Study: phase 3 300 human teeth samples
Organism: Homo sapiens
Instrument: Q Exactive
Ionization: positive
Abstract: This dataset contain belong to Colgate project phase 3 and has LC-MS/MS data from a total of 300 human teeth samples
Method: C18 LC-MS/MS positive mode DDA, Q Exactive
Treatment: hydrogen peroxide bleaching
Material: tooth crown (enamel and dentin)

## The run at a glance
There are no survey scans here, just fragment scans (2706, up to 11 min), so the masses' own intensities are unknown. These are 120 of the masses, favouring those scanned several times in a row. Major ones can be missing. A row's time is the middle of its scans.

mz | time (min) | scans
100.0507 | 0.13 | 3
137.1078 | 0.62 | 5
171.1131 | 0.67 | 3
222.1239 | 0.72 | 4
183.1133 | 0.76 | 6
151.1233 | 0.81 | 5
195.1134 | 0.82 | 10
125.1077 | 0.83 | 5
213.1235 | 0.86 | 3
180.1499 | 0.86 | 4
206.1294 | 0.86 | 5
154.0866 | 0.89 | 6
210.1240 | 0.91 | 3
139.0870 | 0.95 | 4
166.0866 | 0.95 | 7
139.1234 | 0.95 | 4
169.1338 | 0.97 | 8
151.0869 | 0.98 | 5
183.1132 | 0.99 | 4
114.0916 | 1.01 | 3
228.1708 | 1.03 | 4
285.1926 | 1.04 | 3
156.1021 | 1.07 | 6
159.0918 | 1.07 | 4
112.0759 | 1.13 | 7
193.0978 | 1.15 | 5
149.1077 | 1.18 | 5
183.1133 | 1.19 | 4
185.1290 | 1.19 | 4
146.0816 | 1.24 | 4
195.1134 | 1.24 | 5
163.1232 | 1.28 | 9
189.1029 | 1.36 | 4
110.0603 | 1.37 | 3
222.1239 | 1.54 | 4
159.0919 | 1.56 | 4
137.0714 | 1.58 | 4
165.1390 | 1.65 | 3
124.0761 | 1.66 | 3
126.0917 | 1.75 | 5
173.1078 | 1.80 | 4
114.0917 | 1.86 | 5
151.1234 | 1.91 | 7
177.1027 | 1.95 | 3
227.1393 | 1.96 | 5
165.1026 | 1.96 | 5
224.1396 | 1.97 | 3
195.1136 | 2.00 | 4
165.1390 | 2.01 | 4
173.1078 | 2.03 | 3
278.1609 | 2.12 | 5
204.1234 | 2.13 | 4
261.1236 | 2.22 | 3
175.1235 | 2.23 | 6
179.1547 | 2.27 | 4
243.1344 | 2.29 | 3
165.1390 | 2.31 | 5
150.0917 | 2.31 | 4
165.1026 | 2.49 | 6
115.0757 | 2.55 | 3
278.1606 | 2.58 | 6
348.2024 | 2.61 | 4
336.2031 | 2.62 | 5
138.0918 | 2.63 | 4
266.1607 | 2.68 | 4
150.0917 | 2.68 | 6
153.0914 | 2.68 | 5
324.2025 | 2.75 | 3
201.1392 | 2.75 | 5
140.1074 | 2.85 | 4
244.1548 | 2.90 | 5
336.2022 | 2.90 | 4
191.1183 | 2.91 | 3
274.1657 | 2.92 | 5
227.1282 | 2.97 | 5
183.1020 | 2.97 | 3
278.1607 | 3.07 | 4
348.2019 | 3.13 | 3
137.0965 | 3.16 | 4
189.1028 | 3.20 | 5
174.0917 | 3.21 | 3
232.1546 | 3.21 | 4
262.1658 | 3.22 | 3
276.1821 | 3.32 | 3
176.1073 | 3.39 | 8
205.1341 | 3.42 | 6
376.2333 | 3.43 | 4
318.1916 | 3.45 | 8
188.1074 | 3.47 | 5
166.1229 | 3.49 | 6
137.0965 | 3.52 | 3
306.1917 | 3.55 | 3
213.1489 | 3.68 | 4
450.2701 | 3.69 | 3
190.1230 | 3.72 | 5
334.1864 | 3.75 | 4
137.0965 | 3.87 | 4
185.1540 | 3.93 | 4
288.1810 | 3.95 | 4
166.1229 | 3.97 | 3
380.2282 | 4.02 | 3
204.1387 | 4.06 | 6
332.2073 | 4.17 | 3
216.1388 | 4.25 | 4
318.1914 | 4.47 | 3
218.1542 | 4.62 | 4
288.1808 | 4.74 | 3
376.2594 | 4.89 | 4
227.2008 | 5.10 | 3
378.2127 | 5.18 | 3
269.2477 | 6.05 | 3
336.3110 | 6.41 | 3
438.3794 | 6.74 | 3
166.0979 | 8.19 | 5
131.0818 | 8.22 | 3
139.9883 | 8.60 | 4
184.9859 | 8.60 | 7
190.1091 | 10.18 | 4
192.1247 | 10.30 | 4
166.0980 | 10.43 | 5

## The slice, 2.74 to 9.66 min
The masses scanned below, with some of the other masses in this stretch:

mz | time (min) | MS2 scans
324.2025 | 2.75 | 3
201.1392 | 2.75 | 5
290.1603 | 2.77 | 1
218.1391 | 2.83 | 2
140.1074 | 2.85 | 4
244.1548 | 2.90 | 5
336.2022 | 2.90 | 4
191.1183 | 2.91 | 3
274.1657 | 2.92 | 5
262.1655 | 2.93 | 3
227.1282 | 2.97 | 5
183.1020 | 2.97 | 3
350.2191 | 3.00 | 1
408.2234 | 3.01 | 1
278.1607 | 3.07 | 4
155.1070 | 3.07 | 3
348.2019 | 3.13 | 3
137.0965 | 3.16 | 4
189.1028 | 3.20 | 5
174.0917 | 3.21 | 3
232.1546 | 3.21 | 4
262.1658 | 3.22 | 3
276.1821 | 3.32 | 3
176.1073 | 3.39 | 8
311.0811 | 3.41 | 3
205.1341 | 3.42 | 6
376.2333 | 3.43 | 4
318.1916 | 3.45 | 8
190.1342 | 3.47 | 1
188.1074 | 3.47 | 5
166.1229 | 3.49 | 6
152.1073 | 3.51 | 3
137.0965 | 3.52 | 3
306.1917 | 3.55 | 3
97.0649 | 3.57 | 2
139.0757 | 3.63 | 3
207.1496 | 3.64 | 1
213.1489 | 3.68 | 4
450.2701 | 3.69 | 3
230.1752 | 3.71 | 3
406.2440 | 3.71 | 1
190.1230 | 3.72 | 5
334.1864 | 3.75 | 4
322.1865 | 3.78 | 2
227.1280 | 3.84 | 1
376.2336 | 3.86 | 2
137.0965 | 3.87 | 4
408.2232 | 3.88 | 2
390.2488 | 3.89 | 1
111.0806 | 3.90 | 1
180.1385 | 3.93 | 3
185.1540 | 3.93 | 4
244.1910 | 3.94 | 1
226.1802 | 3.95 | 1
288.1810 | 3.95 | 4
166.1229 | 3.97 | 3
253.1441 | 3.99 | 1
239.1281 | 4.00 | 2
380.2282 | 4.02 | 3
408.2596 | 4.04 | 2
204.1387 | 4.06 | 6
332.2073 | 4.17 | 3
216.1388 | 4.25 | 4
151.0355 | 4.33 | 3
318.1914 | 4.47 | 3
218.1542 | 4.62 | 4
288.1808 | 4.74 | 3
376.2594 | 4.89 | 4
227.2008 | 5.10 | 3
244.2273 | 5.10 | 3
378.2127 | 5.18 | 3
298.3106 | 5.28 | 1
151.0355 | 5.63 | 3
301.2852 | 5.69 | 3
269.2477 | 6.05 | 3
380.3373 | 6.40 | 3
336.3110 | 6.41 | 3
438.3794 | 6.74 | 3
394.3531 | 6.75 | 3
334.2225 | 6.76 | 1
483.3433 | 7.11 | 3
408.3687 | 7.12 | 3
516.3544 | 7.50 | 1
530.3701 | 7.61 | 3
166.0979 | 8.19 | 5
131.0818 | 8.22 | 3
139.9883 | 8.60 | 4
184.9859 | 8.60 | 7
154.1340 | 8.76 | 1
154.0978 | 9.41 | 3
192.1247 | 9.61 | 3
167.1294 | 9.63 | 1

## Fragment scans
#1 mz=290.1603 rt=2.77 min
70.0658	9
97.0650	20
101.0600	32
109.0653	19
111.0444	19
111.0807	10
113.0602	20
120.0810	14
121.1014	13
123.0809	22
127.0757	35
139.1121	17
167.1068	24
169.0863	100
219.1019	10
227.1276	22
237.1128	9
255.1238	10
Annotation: Ion formula C13H24NO6+; adduct and structure open. (p = 0.98).
Peak formulas, by exact mass: 97.0650 C6H9O+; 101.0600 C5H9O2+; 109.0653 C7H9O+; 111.0444 C6H7O2+; 111.0807 C7H11O+; 113.0602 C6H9O2+; 121.1014 C9H13+; 123.0809 C8H11O+; 127.0757 C7H11O2+; 139.1121 C9H15O+; 167.1068 C10H15O2+; 169.0863 C9H13O3+; 219.1019 C13H15O3+; 227.1276 C12H19O4+ loss of CH5NO2; 237.1128 C13H17O4+ loss of 2 H2O + NH3; 255.1238 C13H19O5+ loss of H2O + NH3

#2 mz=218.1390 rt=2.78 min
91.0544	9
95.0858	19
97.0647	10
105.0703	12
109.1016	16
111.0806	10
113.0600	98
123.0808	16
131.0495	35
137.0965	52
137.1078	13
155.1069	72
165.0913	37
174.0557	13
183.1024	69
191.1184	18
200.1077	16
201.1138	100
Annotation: Ion C10H20NO4+, likely [M+NH4]+ of C10H16O4; structure open. (p = 0.96).
Peak formulas, by exact mass: 91.0544 C7H7+; 95.0858 C7H11+; 97.0647 C6H9O+; 105.0703 C8H9+; 109.1016 C8H13+; 111.0806 C7H11O+; 113.0600 C6H9O2+; 123.0808 C8H11O+; 137.0965 C9H13O+; 155.1069 C9H15O2+ loss of CH5NO2; 165.0913 C10H13O2+ loss of 2 H2O + NH3; 183.1024 C10H15O3+ loss of H2O + NH3

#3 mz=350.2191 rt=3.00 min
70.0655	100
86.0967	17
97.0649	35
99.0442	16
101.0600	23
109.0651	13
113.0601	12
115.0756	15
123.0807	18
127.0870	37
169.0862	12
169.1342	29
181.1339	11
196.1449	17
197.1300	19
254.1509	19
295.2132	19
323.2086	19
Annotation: Formula candidates: C17H28N5O3+ 0.53. The first would be C17H27N5O3 as [M+H]+. Under C17H28N5O3+: assigned product ions: 323.2086 C16H27N4O3+, 295.2132 C15H27N4O2+, 254.1509 C12H20N3O3+, 197.1300 C10H17N2O2+, 196.1449 C10H18N3O+, 181.1339 C10H17N2O+, 169.1342 C9H17N2O+, 169.0862 C9H13O3+, 127.0870 C6H11N2O+, 123.0807 C8H11O+, 115.0756 C6H11O2+, 113.0601 C6H9O2+, 109.0651 C7H9O+, 101.0600 C5H9O2+, 99.0442 C5H7O2+, 97.0649 C6H9O+, 86.0967 C5H12N+, 70.0655 C4H8N+. Losses from the precursor: HCN to 323.2086.

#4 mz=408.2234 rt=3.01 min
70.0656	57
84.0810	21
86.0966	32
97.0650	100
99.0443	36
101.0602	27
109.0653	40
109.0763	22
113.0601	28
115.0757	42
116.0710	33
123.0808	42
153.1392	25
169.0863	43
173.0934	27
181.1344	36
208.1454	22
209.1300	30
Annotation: Ion formula C18H34NO9+; adduct and structure open. A better scan would help confirm this. (p = 0.94).
Peak formulas, by exact mass: 97.0650 C6H9O+; 99.0443 C5H7O2+; 101.0602 C5H9O2+; 109.0653 C7H9O+; 113.0601 C6H9O2+; 115.0757 C6H11O2+; 123.0808 C8H11O+; 169.0863 C9H13O3+; 208.1454 C13H20O2+•

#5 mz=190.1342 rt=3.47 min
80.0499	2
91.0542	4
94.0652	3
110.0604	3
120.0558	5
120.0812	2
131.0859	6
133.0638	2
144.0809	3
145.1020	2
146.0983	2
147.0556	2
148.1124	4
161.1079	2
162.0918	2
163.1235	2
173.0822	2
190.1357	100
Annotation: Best ion formula, uncertain: C11H16N3+. (p = 0.71).
Peak formulas, by exact mass: 80.0499 C5H6N+; 91.0542 C7H7+ loss of C4H9N3; 94.0652 C6H8N+ loss of C5H8N2; 120.0558 C6H6N3+ loss of C5H10; 120.0812 C8H10N+ loss of C3H6N2; 131.0859 C10H11+ loss of CH5N3; 133.0638 C7H7N3+•; 144.0809 C10H10N+ loss of CH6N2; 148.1124 C10H14N+ loss of CH2N2; 161.1079 C10H13N2+ loss of CH3N; 163.1235 C10H15N2+ loss of HCN; 190.1357 C11H16N3+ (precursor)
Candidates for C11H15N3 [M+H]+, with the chance of each: Cc1nc(N)nc2c1C1C(C2)C1(C)C: 0.12; CC12CCC(c3cnnnc31)C2(C)C: 0.06; other: 0.82

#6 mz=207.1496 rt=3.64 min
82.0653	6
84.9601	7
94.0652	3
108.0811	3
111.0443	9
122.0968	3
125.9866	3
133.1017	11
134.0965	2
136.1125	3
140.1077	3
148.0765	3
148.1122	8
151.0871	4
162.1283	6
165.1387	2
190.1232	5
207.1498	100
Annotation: Ion formula C12H19N2O+; adduct and structure open. (p = 0.90).
Peak formulas, by exact mass: 82.0653 C5H8N+; 94.0652 C6H8N+; 108.0811 C7H10N+ loss of C5H9NO; 122.0968 C8H12N+ loss of C4H7NO; 133.1017 C10H13+ loss of C2H6N2O; 134.0965 C9H12N+ loss of C3H7NO; 136.1125 C9H14N+ loss of C3H5NO; 140.1077 C8H14NO+ loss of C4H5N; 148.0765 C9H10NO+ loss of C3H9N; 148.1122 C10H14N+ loss of C2H5NO; 151.0871 C8H11N2O+ loss of C4H8; 162.1283 C11H16N+ loss of CH3NO; 165.1387 C10H17N2+ loss of C2H2O; 190.1232 C12H16NO+ loss of NH3; 207.1498 C12H19N2O+ (precursor)

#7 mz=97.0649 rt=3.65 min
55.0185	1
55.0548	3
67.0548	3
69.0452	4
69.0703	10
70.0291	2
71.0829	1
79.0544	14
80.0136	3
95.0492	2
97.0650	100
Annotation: Ion formula C6H9O+; adduct and structure open. (p = 1.00).
Peak formulas, by exact mass: 55.0185 C3H3O+ loss of C3H6; 55.0548 C4H7+ loss of C2H2O; 67.0548 C5H7+ loss of CH2O; 69.0703 C5H9+ loss of CO; 79.0544 C6H7+ loss of H2O; 97.0650 C6H9O+ (precursor)

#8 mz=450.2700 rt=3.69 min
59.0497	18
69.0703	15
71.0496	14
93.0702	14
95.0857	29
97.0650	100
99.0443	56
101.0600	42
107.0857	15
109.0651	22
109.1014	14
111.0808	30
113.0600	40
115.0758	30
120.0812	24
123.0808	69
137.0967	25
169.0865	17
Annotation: Ion formula C21H40NO9+; adduct and structure open. (p = 0.98).
Peak formulas, by exact mass: 59.0497 C3H7O+; 69.0703 C5H9+; 71.0496 C4H7O+; 93.0702 C7H9+; 95.0857 C7H11+; 97.0650 C6H9O+; 99.0443 C5H7O2+; 101.0600 C5H9O2+; 107.0857 C8H11+; 109.0651 C7H9O+; 109.1014 C8H13+; 111.0808 C7H11O+; 113.0600 C6H9O2+; 115.0758 C6H11O2+; 123.0808 C8H11O+; 137.0967 C9H13O+; 169.0865 C9H13O3+

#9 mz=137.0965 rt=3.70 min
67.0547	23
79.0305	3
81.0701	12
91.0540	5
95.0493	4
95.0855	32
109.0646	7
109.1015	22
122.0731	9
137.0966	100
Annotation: Ion formula C9H13O+; adduct and structure open. (p = 1.00).
Peak formulas, by exact mass: 67.0547 C5H7+ loss of C4H6O; 81.0701 C6H9+ loss of C3H4O; 91.0540 C7H7+ loss of C2H6O; 95.0493 C6H7O+ loss of C3H6; 95.0855 C7H11+ loss of C2H2O; 109.0646 C7H9O+ loss of C2H4; 109.1015 C8H13+ loss of CO; 122.0731 C8H10O+•; 137.0966 C9H13O+ (precursor)
Candidates for C9H12O [M+H]+, with the chance of each: 4-Ethyl-2-methylphenol, CCc1ccc(O)c(C)c1: 0.05; 2-Ethyl-6-methylphenol, CCc1cccc(C)c1O: 0.04; Cc1ccc(C(C)O)cc1: 0.04; 2-Ethyl-4-methylphenol, CCc1cc(C)ccc1O: 0.03; other: 0.84

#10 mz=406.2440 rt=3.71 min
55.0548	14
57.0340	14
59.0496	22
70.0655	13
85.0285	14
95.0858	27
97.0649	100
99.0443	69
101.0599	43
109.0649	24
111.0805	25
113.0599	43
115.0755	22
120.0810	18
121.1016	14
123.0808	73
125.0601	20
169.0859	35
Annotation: Ion formula C19H36NO8+; adduct and structure open. (p = 0.91).
Peak formulas, by exact mass: 55.0548 C4H7+; 57.0340 C3H5O+; 59.0496 C3H7O+; 85.0285 C4H5O2+; 95.0858 C7H11+; 97.0649 C6H9O+; 99.0443 C5H7O2+; 101.0599 C5H9O2+; 109.0649 C7H9O+; 111.0805 C7H11O+; 113.0599 C6H9O2+; 115.0755 C6H11O2+; 121.1016 C9H13+; 123.0808 C8H11O+; 125.0601 C7H9O2+; 169.0859 C9H13O3+

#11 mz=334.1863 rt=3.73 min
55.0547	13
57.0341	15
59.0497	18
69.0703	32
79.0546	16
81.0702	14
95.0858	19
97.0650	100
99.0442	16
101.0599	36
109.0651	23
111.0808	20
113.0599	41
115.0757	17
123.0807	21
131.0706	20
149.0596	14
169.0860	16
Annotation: Ion C15H28NO7+, likely [M+NH4]+ of C15H24O7; structure open. (p = 0.90).
Peak formulas, by exact mass: 55.0547 C4H7+; 57.0341 C3H5O+; 59.0497 C3H7O+; 69.0703 C5H9+; 79.0546 C6H7+; 81.0702 C6H9+; 95.0858 C7H11+; 97.0650 C6H9O+; 99.0442 C5H7O2+; 101.0599 C5H9O2+; 109.0651 C7H9O+; 111.0808 C7H11O+; 113.0599 C6H9O2+; 115.0757 C6H11O2+; 123.0807 C8H11O+; 131.0706 C6H11O3+; 149.0596 C9H9O2+; 169.0860 C9H13O3+
Candidates for C15H24O7 [M+NH4]+, with the chance of each: CC1(C)OCC(C2OC(C)(C)OC2C2OC(C)(C)OC2=O)O1: 0.11; other: 0.89

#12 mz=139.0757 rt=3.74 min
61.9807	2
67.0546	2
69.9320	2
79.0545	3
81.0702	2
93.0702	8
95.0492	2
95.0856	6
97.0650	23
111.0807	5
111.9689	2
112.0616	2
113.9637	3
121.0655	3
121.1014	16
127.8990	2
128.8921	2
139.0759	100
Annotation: Ion formula C8H11O2+; adduct and structure open. (p = 1.00).
Peak formulas, by exact mass: 67.0546 C5H7+ loss of C3H4O2; 79.0545 C6H7+ loss of C2H4O2; 81.0702 C6H9+ loss of C2H2O2; 93.0702 C7H9+ loss of CH2O2; 95.0492 C6H7O+ loss of C2H4O; 95.0856 C7H11+ loss of CO2; 97.0650 C6H9O+ loss of C2H2O; 111.0807 C7H11O+ loss of CO; 121.0655 C8H9O+ loss of H2O; 139.0759 C8H11O2+ (precursor)
Candidates for C8H10O2 [M+H]+, with the chance of each: 2-Acetyl-3,5-dimethylfuran, CC(=O)c1oc(C)cc1C: 0.09; 3-Acetyl-2,5-dimethylfuran, CC(=O)c1cc(C)oc1C: 0.07; 1-(4,5-dimethylfuran-2-yl)ethanone, CC(=O)c1cc(C)c(C)o1: 0.04; [(E)-hex-2-en-4-ynyl] acetate, CC#CC=CCOC(C)=O: 0.03; other: 0.77

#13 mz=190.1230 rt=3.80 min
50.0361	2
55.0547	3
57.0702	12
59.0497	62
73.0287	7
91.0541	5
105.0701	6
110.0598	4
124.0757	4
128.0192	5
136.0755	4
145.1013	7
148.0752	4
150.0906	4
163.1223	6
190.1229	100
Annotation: Ion formula C12H16NO+; adduct and structure open. (p = 0.99).
Peak formulas, by exact mass: 55.0547 C4H7+; 57.0702 C4H9+; 59.0497 C3H7O+; 91.0541 C7H7+ loss of C5H9NO; 105.0701 C8H9+ loss of C4H7NO; 110.0598 C6H8NO+ loss of C6H8; 124.0757 C7H10NO+ loss of C5H6; 136.0755 C8H10NO+ loss of C4H6; 145.1013 C11H13+ loss of CH3NO; 148.0752 C9H10NO+ loss of C3H6; 190.1229 C12H16NO+ (precursor)

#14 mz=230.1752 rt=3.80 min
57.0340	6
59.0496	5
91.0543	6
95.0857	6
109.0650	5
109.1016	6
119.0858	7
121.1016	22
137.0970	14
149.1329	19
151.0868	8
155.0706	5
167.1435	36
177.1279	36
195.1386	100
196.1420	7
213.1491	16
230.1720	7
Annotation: Ion C12H24NO3+, likely [M+NH4]+ of C12H20O3; structure open. (p = 0.93). Likely class: Lactones.
Peak formulas, by exact mass: 57.0340 C3H5O+; 59.0496 C3H7O+; 91.0543 C7H7+; 95.0857 C7H11+; 109.0650 C7H9O+; 109.1016 C8H13+; 119.0858 C9H11+; 121.1016 C9H13+; 137.0970 C9H13O+; 149.1329 C11H17+; 167.1435 C11H19O+ loss of CH5NO2; 177.1279 C12H17O+ loss of 2 H2O + NH3; 195.1386 C12H19O2+ loss of H2O + NH3; 213.1491 C12H21O3+ loss of NH3

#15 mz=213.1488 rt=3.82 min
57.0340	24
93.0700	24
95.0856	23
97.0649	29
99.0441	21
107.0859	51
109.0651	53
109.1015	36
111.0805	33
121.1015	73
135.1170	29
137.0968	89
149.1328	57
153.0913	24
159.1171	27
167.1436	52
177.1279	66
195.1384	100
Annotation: Appears at about the same time as scan 14, and the two masses fit one molecule, C12H20O3, as [M+NH4]+ there and [M+H]+ here. So this ion is probably C12H21O3+.
Peak formulas, by exact mass: 57.0340 C3H5O+; 93.0700 C7H9+; 95.0856 C7H11+; 97.0649 C6H9O+; 99.0441 C5H7O2+; 107.0859 C8H11+; 109.0651 C7H9O+; 109.1015 C8H13+; 111.0805 C7H11O+; 121.1015 C9H13+ loss of C3H8O3; 135.1170 C10H15+ loss of C2H6O3; 137.0968 C9H13O+ loss of C3H8O2; 149.1328 C11H17+ loss of CH2O2 + H2O; 153.0913 C9H13O2+ loss of C3H8O; 159.1171 C12H15+ loss of 3 H2O; 167.1436 C11H19O+ loss of CH2O2; 177.1279 C12H17O+ loss of 2 H2O; 195.1384 C12H19O2+ loss of H2O

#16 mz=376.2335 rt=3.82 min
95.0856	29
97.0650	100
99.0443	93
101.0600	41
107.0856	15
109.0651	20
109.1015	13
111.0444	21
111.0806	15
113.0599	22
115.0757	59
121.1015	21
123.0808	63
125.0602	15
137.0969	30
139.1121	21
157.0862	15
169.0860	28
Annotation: Ion formula C18H34NO7+; adduct and structure open. (p = 0.98).
Peak formulas, by exact mass: 95.0856 C7H11+; 97.0650 C6H9O+; 99.0443 C5H7O2+; 101.0600 C5H9O2+; 107.0856 C8H11+; 109.0651 C7H9O+; 109.1015 C8H13+; 111.0444 C6H7O2+; 111.0806 C7H11O+; 113.0599 C6H9O2+; 115.0757 C6H11O2+; 121.1015 C9H13+; 123.0808 C8H11O+; 125.0602 C7H9O2+; 137.0969 C9H13O+; 139.1121 C9H15O+; 157.0862 C8H13O3+; 169.0860 C9H13O3+

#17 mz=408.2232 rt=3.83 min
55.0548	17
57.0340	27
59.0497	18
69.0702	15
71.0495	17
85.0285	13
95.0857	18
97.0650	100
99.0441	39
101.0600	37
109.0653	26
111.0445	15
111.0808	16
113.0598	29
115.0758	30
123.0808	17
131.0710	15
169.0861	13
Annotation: Ion C18H34NO9+, likely [M+NH4]+ of C18H30O9; structure open. (p = 0.98).
Peak formulas, by exact mass: 55.0548 C4H7+; 57.0340 C3H5O+; 59.0497 C3H7O+; 69.0702 C5H9+; 71.0495 C4H7O+; 85.0285 C4H5O2+; 95.0857 C7H11+; 97.0650 C6H9O+; 99.0441 C5H7O2+; 101.0600 C5H9O2+; 109.0653 C7H9O+; 111.0445 C6H7O2+; 111.0808 C7H11O+; 113.0598 C6H9O2+; 115.0758 C6H11O2+; 123.0808 C8H11O+; 131.0710 C6H11O3+; 169.0861 C9H13O3+

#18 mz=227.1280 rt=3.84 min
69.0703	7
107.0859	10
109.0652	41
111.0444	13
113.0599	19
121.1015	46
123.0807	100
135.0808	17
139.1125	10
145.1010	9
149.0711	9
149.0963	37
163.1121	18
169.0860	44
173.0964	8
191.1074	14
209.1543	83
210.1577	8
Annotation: Ion C12H19O4+, likely [M+H]+ of C12H18O4; structure open. (p = 0.98).
Peak formulas, by exact mass: 69.0703 C5H9+; 107.0859 C8H11+; 109.0652 C7H9O+; 111.0444 C6H7O2+; 113.0599 C6H9O2+; 121.1015 C9H13+; 123.0807 C8H11O+; 135.0808 C9H11O+ loss of C3H8O3; 139.1125 C9H15O+ loss of C3H4O3; 145.1010 C11H13+; 149.0963 C10H13O+ loss of C2H6O3; 163.1121 C11H15O+ loss of CH2O2 + H2O; 169.0860 C9H13O3+ loss of C3H6O; 173.0964 C12H13O+ loss of 3 H2O; 191.1074 C12H15O2+ loss of 2 H2O

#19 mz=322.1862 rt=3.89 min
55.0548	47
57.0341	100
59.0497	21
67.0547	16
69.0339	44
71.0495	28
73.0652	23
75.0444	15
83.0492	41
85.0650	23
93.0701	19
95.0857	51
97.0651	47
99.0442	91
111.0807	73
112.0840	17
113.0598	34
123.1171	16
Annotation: Ion C14H28NO7+, likely [M+NH4]+ of C14H24O7; structure open. (p = 0.96).
Peak formulas, by exact mass: 55.0548 C4H7+; 57.0341 C3H5O+; 59.0497 C3H7O+; 67.0547 C5H7+; 69.0339 C4H5O+; 71.0495 C4H7O+; 73.0652 C4H9O+; 75.0444 C3H7O2+; 83.0492 C5H7O+; 85.0650 C5H9O+; 93.0701 C7H9+; 95.0857 C7H11+; 97.0651 C6H9O+; 99.0442 C5H7O2+; 111.0807 C7H11O+; 113.0598 C6H9O2+; 123.1171 C9H15+
Candidates for C14H24O7 [M+NH4]+, with the chance of each: OCC(COCC1CO1)(COCC1CO1)COCC1CO1: 0.07; 1,2,4-tris(oxiran-2-ylmethoxy)pentan-3-ol, CC(OCC1CO1)C(O)C(COCC1CO1)OCC1CO1: 0.03; other: 0.90

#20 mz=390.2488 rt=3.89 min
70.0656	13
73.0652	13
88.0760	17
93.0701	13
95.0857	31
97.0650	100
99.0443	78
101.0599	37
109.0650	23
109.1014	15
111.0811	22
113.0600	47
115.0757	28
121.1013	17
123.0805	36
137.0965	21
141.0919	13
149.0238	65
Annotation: Ion C19H36NO7+, likely [M+NH4]+ of C19H32O7; structure open. (p = 0.94).
Peak formulas, by exact mass: 73.0652 C4H9O+; 93.0701 C7H9+; 95.0857 C7H11+; 97.0650 C6H9O+; 99.0443 C5H7O2+; 101.0599 C5H9O2+; 109.0650 C7H9O+; 109.1014 C8H13+; 111.0811 C7H11O+; 113.0600 C6H9O2+; 115.0757 C6H11O2+; 121.1013 C9H13+; 123.0805 C8H11O+; 137.0965 C9H13O+; 141.0919 C8H13O2+; 149.0238 C8H5O3+

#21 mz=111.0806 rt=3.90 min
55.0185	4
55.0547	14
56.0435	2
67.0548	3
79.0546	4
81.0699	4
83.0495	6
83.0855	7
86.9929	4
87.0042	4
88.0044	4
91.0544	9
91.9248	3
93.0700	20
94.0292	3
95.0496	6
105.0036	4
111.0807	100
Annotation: Ion formula C7H11O+; adduct and structure open. (p = 1.00).
Peak formulas, by exact mass: 55.0185 C3H3O+ loss of C4H8; 55.0547 C4H7+ loss of C3H4O; 67.0548 C5H7+ loss of C2H4O; 79.0546 C6H7+ loss of CH4O; 81.0699 C6H9+ loss of CH2O; 83.0495 C5H7O+ loss of C2H4; 83.0855 C6H11+ loss of CO; 93.0700 C7H9+ loss of H2O; 95.0496 C6H7O+ loss of CH4; 111.0807 C7H11O+ (precursor)

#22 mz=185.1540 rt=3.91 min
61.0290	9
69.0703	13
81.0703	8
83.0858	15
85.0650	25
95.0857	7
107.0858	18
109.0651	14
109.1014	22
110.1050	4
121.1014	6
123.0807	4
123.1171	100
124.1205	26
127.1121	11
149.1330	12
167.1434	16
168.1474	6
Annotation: Ion C11H21O2+, likely [M+H]+ of C11H20O2; structure open. (p = 0.96).
Peak formulas, by exact mass: 61.0290 C2H5O2+; 69.0703 C5H9+; 81.0703 C6H9+; 83.0858 C6H11+; 85.0650 C5H9O+; 95.0857 C7H11+ loss of C4H10O2; 107.0858 C8H11+; 109.1014 C8H13+ loss of C3H8O2; 121.1014 C9H13+; 123.0807 C8H11O+; 123.1171 C9H15+ loss of C2H6O2; 127.1121 C8H15O+ loss of C3H6O; 149.1330 C11H17+ loss of 2 H2O; 167.1434 C11H19O+ loss of H2O

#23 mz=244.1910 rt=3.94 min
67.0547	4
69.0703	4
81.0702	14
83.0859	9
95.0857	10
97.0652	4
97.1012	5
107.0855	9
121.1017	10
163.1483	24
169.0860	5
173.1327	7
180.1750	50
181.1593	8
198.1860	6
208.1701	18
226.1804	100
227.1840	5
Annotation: Ion C13H26NO3+, likely [M+H]+ of C13H25NO3; structure open. (p = 0.98). Likely class: Fatty Acyls.
Peak formulas, by exact mass: 69.0703 C5H9+; 81.0702 C6H9+; 83.0859 C6H11+; 95.0857 C7H11+; 97.0652 C6H9O+; 97.1012 C7H13+; 107.0855 C8H11+; 121.1017 C9H13+; 163.1483 C12H19+; 173.1327 C13H17+; 180.1750 C12H22N+ loss of CH2O2 + H2O; 181.1593 C12H21O+ loss of CH5NO2; 198.1860 C12H24NO+ loss of CH2O2; 208.1701 C13H22NO+ loss of 2 H2O; 226.1804 C13H24NO2+ loss of H2O
Candidates for C13H25NO3 [M+H]+, with the chance of each: 13-amino-13-oxotridecanoic acid, NC(=O)CCCCCCCCCCCC(=O)O (in silico): 0.21; other: 0.79

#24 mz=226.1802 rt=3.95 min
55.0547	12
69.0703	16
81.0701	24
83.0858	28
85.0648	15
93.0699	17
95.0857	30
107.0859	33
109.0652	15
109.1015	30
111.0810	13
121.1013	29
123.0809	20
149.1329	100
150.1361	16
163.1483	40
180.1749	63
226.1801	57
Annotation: Comes out with scan 23, and together they fit one molecule, C13H25NO3, as [M+H]+ there and [M+H-H2O]+ here. So this ion is probably C13H24NO2+.
Peak formulas, by exact mass: 55.0547 C4H7+; 69.0703 C5H9+; 81.0701 C6H9+; 83.0858 C6H11+; 85.0648 C5H9O+; 93.0699 C7H9+; 95.0857 C7H11+; 107.0859 C8H11+; 109.0652 C7H9O+; 109.1015 C8H13+; 111.0810 C7H11O+; 121.1013 C9H13+; 123.0809 C8H11O+; 149.1329 C11H17+ loss of C2H7NO2; 163.1483 C12H19+ loss of CH5NO2; 180.1749 C12H22N+ loss of CH2O2; 226.1801 C13H24NO2+ (precursor)

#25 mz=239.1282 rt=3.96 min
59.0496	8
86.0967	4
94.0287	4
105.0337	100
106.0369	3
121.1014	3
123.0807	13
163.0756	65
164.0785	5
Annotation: Ion C13H19O4+, likely [M+H]+ of C13H18O4; structure open. (p = 0.95).
Peak formulas, by exact mass: 59.0496 C3H7O+; 105.0337 C7H5O+; 123.0807 C8H11O+; 163.0756 C10H11O2+ loss of C3H8O2
Candidates for C13H18O4 [M+H]+, with the chance of each: 2-[2-(2-methoxyethoxy)ethoxy]-1-phenylethanone, COCCOCCOCC(=O)c1ccccc1: 0.14; 1-(2-hydroxypropoxy)propan-2-yl benzoate, CC(O)COCC(C)OC(=O)c1ccccc1: 0.09; other: 0.77

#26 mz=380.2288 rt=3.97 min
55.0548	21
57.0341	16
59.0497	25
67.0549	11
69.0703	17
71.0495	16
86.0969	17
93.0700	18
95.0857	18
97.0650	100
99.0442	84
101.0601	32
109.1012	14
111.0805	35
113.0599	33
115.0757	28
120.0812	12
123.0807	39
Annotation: Ion C17H34NO8+, likely [M+NH4]+ of C17H30O8; structure open. (p = 0.94).
Peak formulas, by exact mass: 55.0548 C4H7+; 57.0341 C3H5O+; 59.0497 C3H7O+; 67.0549 C5H7+; 69.0703 C5H9+; 71.0495 C4H7O+; 93.0700 C7H9+; 95.0857 C7H11+; 97.0650 C6H9O+; 99.0442 C5H7O2+; 101.0601 C5H9O2+; 109.1012 C8H13+; 111.0805 C7H11O+; 113.0599 C6H9O2+; 115.0757 C6H11O2+; 123.0807 C8H11O+

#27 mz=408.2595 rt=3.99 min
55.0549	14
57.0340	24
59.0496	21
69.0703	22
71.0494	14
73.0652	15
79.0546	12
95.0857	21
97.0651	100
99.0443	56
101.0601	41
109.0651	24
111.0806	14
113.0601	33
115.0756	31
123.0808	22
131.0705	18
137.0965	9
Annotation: Ion C19H38NO8+, likely [M+NH4]+ of C19H34O8; structure open. (p = 0.96).
Peak formulas, by exact mass: 55.0549 C4H7+; 57.0340 C3H5O+; 59.0496 C3H7O+; 69.0703 C5H9+; 71.0494 C4H7O+; 73.0652 C4H9O+; 79.0546 C6H7+; 95.0857 C7H11+; 97.0651 C6H9O+; 99.0443 C5H7O2+; 101.0601 C5H9O2+; 109.0651 C7H9O+; 111.0806 C7H11O+; 113.0601 C6H9O2+; 115.0756 C6H11O2+; 123.0808 C8H11O+; 131.0705 C6H11O3+; 137.0965 C9H13O+

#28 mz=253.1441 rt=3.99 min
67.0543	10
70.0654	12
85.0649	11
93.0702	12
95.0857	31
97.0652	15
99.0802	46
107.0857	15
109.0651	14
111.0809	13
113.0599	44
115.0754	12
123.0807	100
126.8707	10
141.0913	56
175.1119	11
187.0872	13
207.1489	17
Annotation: Losses from the precursor: C6H10O4 to 107.0857. Low-mass fragments fit 141.0913 C8H13O2+, 123.0807 C8H11O+, 115.0754 C6H11O2+, 113.0599 C6H9O2+, 111.0809 C7H11O+, 109.0651 C7H9O+, 107.0857 C8H11+, 97.0652 C6H9O+, 95.0857 C7H11+, 93.0702 C7H9+, 85.0649 C5H9O+, 70.0654 C4H8N+, 67.0543 C5H7+.

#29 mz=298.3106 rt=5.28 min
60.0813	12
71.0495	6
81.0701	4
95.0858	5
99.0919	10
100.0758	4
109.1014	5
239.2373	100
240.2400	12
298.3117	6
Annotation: Ion C19H40NO+, likely [M]+ of C19H40NO; structure open. (p = 0.72).
Peak formulas, by exact mass: 60.0813 C3H10N+; 71.0495 C4H7O+; 81.0701 C6H9+; 95.0858 C7H11+; 109.1014 C8H13+; 239.2373 C16H31O+ loss of C3H9N; 298.3117 C19H40NO+ (precursor)
Candidates for C19H40NO [M]+, with the chance of each: CCCCCCCCCCCCC(=O)CCC[N+](C)(C)C (in silico): 0.15; trimethyl(5-oxohexadecyl)azanium, CCCCCCCCCCCC(=O)CCCC[N+](C)(C)C: 0.05; other: 0.80

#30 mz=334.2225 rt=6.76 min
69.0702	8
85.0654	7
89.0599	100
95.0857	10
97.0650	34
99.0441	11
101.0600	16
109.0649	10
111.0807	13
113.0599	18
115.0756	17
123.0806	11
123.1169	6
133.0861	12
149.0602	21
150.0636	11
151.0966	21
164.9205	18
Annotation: Best ion formula, uncertain: C16H32NO6+. The call may need more than this one scan. (p = 0.66).
Peak formulas, by exact mass: 69.0702 C5H9+; 85.0654 C5H9O+; 89.0599 C4H9O2+; 95.0857 C7H11+; 97.0650 C6H9O+; 99.0441 C5H7O2+; 101.0600 C5H9O2+; 109.0649 C7H9O+; 111.0807 C7H11O+; 113.0599 C6H9O2+; 115.0756 C6H11O2+; 123.0806 C8H11O+; 123.1169 C9H15+; 133.0861 C6H13O3+; 149.0602 C9H9O2+; 151.0966 C6H15O4+

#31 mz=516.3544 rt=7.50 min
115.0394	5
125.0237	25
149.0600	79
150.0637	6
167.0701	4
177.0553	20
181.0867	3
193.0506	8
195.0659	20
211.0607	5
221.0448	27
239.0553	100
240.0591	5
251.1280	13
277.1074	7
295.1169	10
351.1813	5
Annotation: Ion C27H50NO8+, likely [M+NH4]+ of C27H46O8; structure open. A better scan would help confirm this. (p = 0.76).
Peak formulas, by exact mass: 115.0394 C5H7O3+; 125.0237 C6H5O3+; 149.0600 C9H9O2+; 167.0701 C9H11O3+; 177.0553 C10H9O3+; 193.0506 C10H9O4+; 195.0659 C10H11O4+; 211.0607 C10H11O5+; 221.0448 C11H9O5+; 239.0553 C11H11O6+; 251.1280 C14H19O4+; 277.1074 C15H17O5+

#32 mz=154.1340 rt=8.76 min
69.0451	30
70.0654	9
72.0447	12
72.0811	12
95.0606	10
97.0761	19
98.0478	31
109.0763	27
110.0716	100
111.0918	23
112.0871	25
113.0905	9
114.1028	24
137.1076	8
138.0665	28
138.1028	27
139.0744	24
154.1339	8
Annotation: Ion C8H16N3+, likely [M+H]+ of C8H15N3; structure open. (p = 0.72).
Peak formulas, by exact mass: 69.0451 C3H5N2+ loss of C5H11N; 70.0654 C4H8N+ loss of C4H8N2; 72.0811 C4H10N+ loss of C4H6N2; 95.0606 C5H7N2+ loss of C3H9N; 97.0761 C5H9N2+ loss of C3H7N; 109.0763 C6H9N2+ loss of C2H7N; 110.0716 C5H8N3+ loss of C3H8; 111.0918 C6H11N2+ loss of C2H5N; 112.0871 C5H10N3+ loss of C3H6; 114.1028 C5H12N3+ loss of C3H4; 137.1076 C8H13N2+ loss of NH3; 138.1028 C7H12N3+ loss of CH4; 154.1339 C8H16N3+ (precursor)

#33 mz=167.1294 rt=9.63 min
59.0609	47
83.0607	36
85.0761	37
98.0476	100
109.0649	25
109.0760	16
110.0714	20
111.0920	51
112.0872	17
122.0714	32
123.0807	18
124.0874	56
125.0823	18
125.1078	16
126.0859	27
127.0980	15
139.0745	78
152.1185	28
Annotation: Ion formula C8H15N4+; adduct and structure open. (p = 0.91).
Peak formulas, by exact mass: 59.0609 C2H7N2+; 83.0607 C4H7N2+ loss of C4H8N2; 85.0761 C4H9N2+ loss of C4H6N2; 109.0760 C6H9N2+ loss of C2H6N2; 110.0714 C5H8N3+ loss of C3H7N; 111.0920 C6H11N2+ loss of C2H4N2; 112.0872 C5H10N3+ loss of C3H5N; 122.0714 C6H8N3+ loss of C2H7N; 124.0874 C6H10N3+ loss of C2H5N; 125.0823 C5H9N4+ loss of C3H6; 125.1078 C7H13N2+ loss of CH2N2; 127.0980 C5H11N4+ loss of C3H4

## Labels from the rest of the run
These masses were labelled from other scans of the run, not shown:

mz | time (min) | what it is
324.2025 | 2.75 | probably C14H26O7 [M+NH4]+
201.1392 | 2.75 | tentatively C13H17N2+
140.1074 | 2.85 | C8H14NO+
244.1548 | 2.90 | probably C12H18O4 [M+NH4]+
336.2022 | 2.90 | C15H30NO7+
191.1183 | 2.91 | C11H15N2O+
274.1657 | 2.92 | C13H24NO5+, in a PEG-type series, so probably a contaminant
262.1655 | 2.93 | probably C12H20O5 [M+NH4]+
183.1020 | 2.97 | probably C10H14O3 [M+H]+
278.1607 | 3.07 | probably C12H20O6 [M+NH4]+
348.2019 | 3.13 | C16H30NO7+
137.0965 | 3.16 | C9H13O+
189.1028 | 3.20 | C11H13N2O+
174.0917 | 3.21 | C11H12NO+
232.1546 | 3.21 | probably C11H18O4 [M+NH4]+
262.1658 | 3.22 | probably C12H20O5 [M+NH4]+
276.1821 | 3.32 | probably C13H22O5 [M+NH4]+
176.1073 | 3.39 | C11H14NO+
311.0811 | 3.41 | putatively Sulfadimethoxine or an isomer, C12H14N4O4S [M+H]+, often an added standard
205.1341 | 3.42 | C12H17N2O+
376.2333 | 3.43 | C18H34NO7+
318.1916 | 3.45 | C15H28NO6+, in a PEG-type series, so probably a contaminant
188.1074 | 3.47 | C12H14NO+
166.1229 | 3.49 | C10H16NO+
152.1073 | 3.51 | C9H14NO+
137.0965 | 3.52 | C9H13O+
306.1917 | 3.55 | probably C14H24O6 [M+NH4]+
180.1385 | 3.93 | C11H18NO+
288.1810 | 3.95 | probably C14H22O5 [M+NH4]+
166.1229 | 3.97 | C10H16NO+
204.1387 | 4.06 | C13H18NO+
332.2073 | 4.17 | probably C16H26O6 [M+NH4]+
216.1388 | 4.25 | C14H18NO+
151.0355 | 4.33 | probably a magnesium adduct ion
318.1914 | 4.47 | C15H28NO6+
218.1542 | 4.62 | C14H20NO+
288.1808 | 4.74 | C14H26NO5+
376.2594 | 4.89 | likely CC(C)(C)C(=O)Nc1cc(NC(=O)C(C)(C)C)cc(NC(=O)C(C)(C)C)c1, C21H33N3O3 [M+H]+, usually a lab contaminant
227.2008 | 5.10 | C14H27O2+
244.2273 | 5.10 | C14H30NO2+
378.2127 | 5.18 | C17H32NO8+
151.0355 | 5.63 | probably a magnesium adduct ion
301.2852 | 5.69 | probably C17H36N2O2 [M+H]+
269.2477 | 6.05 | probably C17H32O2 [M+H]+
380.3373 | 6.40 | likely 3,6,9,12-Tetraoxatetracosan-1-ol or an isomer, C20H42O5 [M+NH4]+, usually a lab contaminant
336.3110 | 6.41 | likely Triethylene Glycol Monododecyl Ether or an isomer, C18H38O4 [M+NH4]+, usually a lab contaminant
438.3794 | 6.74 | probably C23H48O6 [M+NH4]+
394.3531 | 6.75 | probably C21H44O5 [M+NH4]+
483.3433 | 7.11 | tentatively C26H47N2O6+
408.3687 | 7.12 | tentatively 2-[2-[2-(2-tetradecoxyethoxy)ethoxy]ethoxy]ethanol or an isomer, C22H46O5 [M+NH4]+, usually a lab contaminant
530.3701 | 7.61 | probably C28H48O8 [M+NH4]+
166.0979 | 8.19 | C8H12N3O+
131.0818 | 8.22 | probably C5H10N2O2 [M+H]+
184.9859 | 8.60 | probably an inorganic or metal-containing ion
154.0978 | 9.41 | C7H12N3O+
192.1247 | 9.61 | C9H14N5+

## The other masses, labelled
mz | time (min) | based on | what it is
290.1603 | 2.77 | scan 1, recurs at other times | C13H24NO6+ (perhaps background, or a peak's tail)
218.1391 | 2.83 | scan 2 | probably C10H16O4 [M+NH4]+
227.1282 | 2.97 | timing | probably [M+H-H2O]+ of the molecule that gives 262.1655 (C12H20O5)
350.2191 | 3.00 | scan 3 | unknown
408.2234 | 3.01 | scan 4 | probably C18H34NO9+
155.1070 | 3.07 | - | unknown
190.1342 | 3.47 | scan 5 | tentatively C11H16N3+
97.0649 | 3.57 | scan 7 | C6H9O+
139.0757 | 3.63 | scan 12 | C8H11O2+
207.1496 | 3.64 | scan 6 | C12H19N2O+
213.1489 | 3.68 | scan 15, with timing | probably [M+H]+ of the molecule that gives 230.1752 (C12H20O3)
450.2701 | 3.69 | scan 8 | C21H40NO9+, in a PEG-type series, so probably a contaminant
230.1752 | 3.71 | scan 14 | probably C12H20O3 [M+NH4]+
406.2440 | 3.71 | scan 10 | C19H36NO8+, in a PEG-type series, so probably a contaminant
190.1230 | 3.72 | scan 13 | C12H16NO+
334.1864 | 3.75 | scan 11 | probably C15H24O7 [M+NH4]+
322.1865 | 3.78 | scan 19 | probably C14H24O7 [M+NH4]+
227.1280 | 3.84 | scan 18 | probably C12H18O4 [M+H]+
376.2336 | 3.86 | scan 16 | C18H34NO7+
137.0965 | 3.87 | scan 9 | C9H13O+
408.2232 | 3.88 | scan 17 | probably C18H30O9 [M+NH4]+
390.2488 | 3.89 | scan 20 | probably C19H32O7 [M+NH4]+
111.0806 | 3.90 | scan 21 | C7H11O+
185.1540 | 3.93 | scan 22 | probably C11H20O2 [M+H]+
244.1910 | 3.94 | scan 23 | probably C13H25NO3 [M+H]+
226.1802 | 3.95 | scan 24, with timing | probably [M+H-H2O]+ of the molecule that gives 244.1910 (C13H25NO3)
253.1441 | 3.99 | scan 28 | unknown
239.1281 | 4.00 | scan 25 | probably C13H18O4 [M+H]+
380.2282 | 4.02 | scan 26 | probably C17H30O8 [M+NH4]+
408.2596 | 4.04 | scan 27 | probably C19H34O8 [M+NH4]+
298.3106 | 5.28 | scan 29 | probably C19H40NO [M]+
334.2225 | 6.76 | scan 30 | tentatively C16H32NO6+
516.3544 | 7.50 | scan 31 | probably C27H46O8 [M+NH4]+
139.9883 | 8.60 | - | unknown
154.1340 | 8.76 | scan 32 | probably C8H15N3 [M+H]+
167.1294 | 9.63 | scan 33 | C8H15N4+

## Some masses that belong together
- At 2.93 min, 2 masses probably come from one molecule, C12H20O5: 262.1655 [M+NH4]+ and 227.1282 [M+H-H2O]+.
- At 3.71 min, 2 masses probably come from one molecule, C12H20O3: 230.1752 [M+NH4]+ and 213.1489 [M+H]+.
- At 3.94 min, 2 masses probably come from one molecule, C13H25NO3: 244.1910 [M+H]+ and 226.1802 [M+H-H2O]+.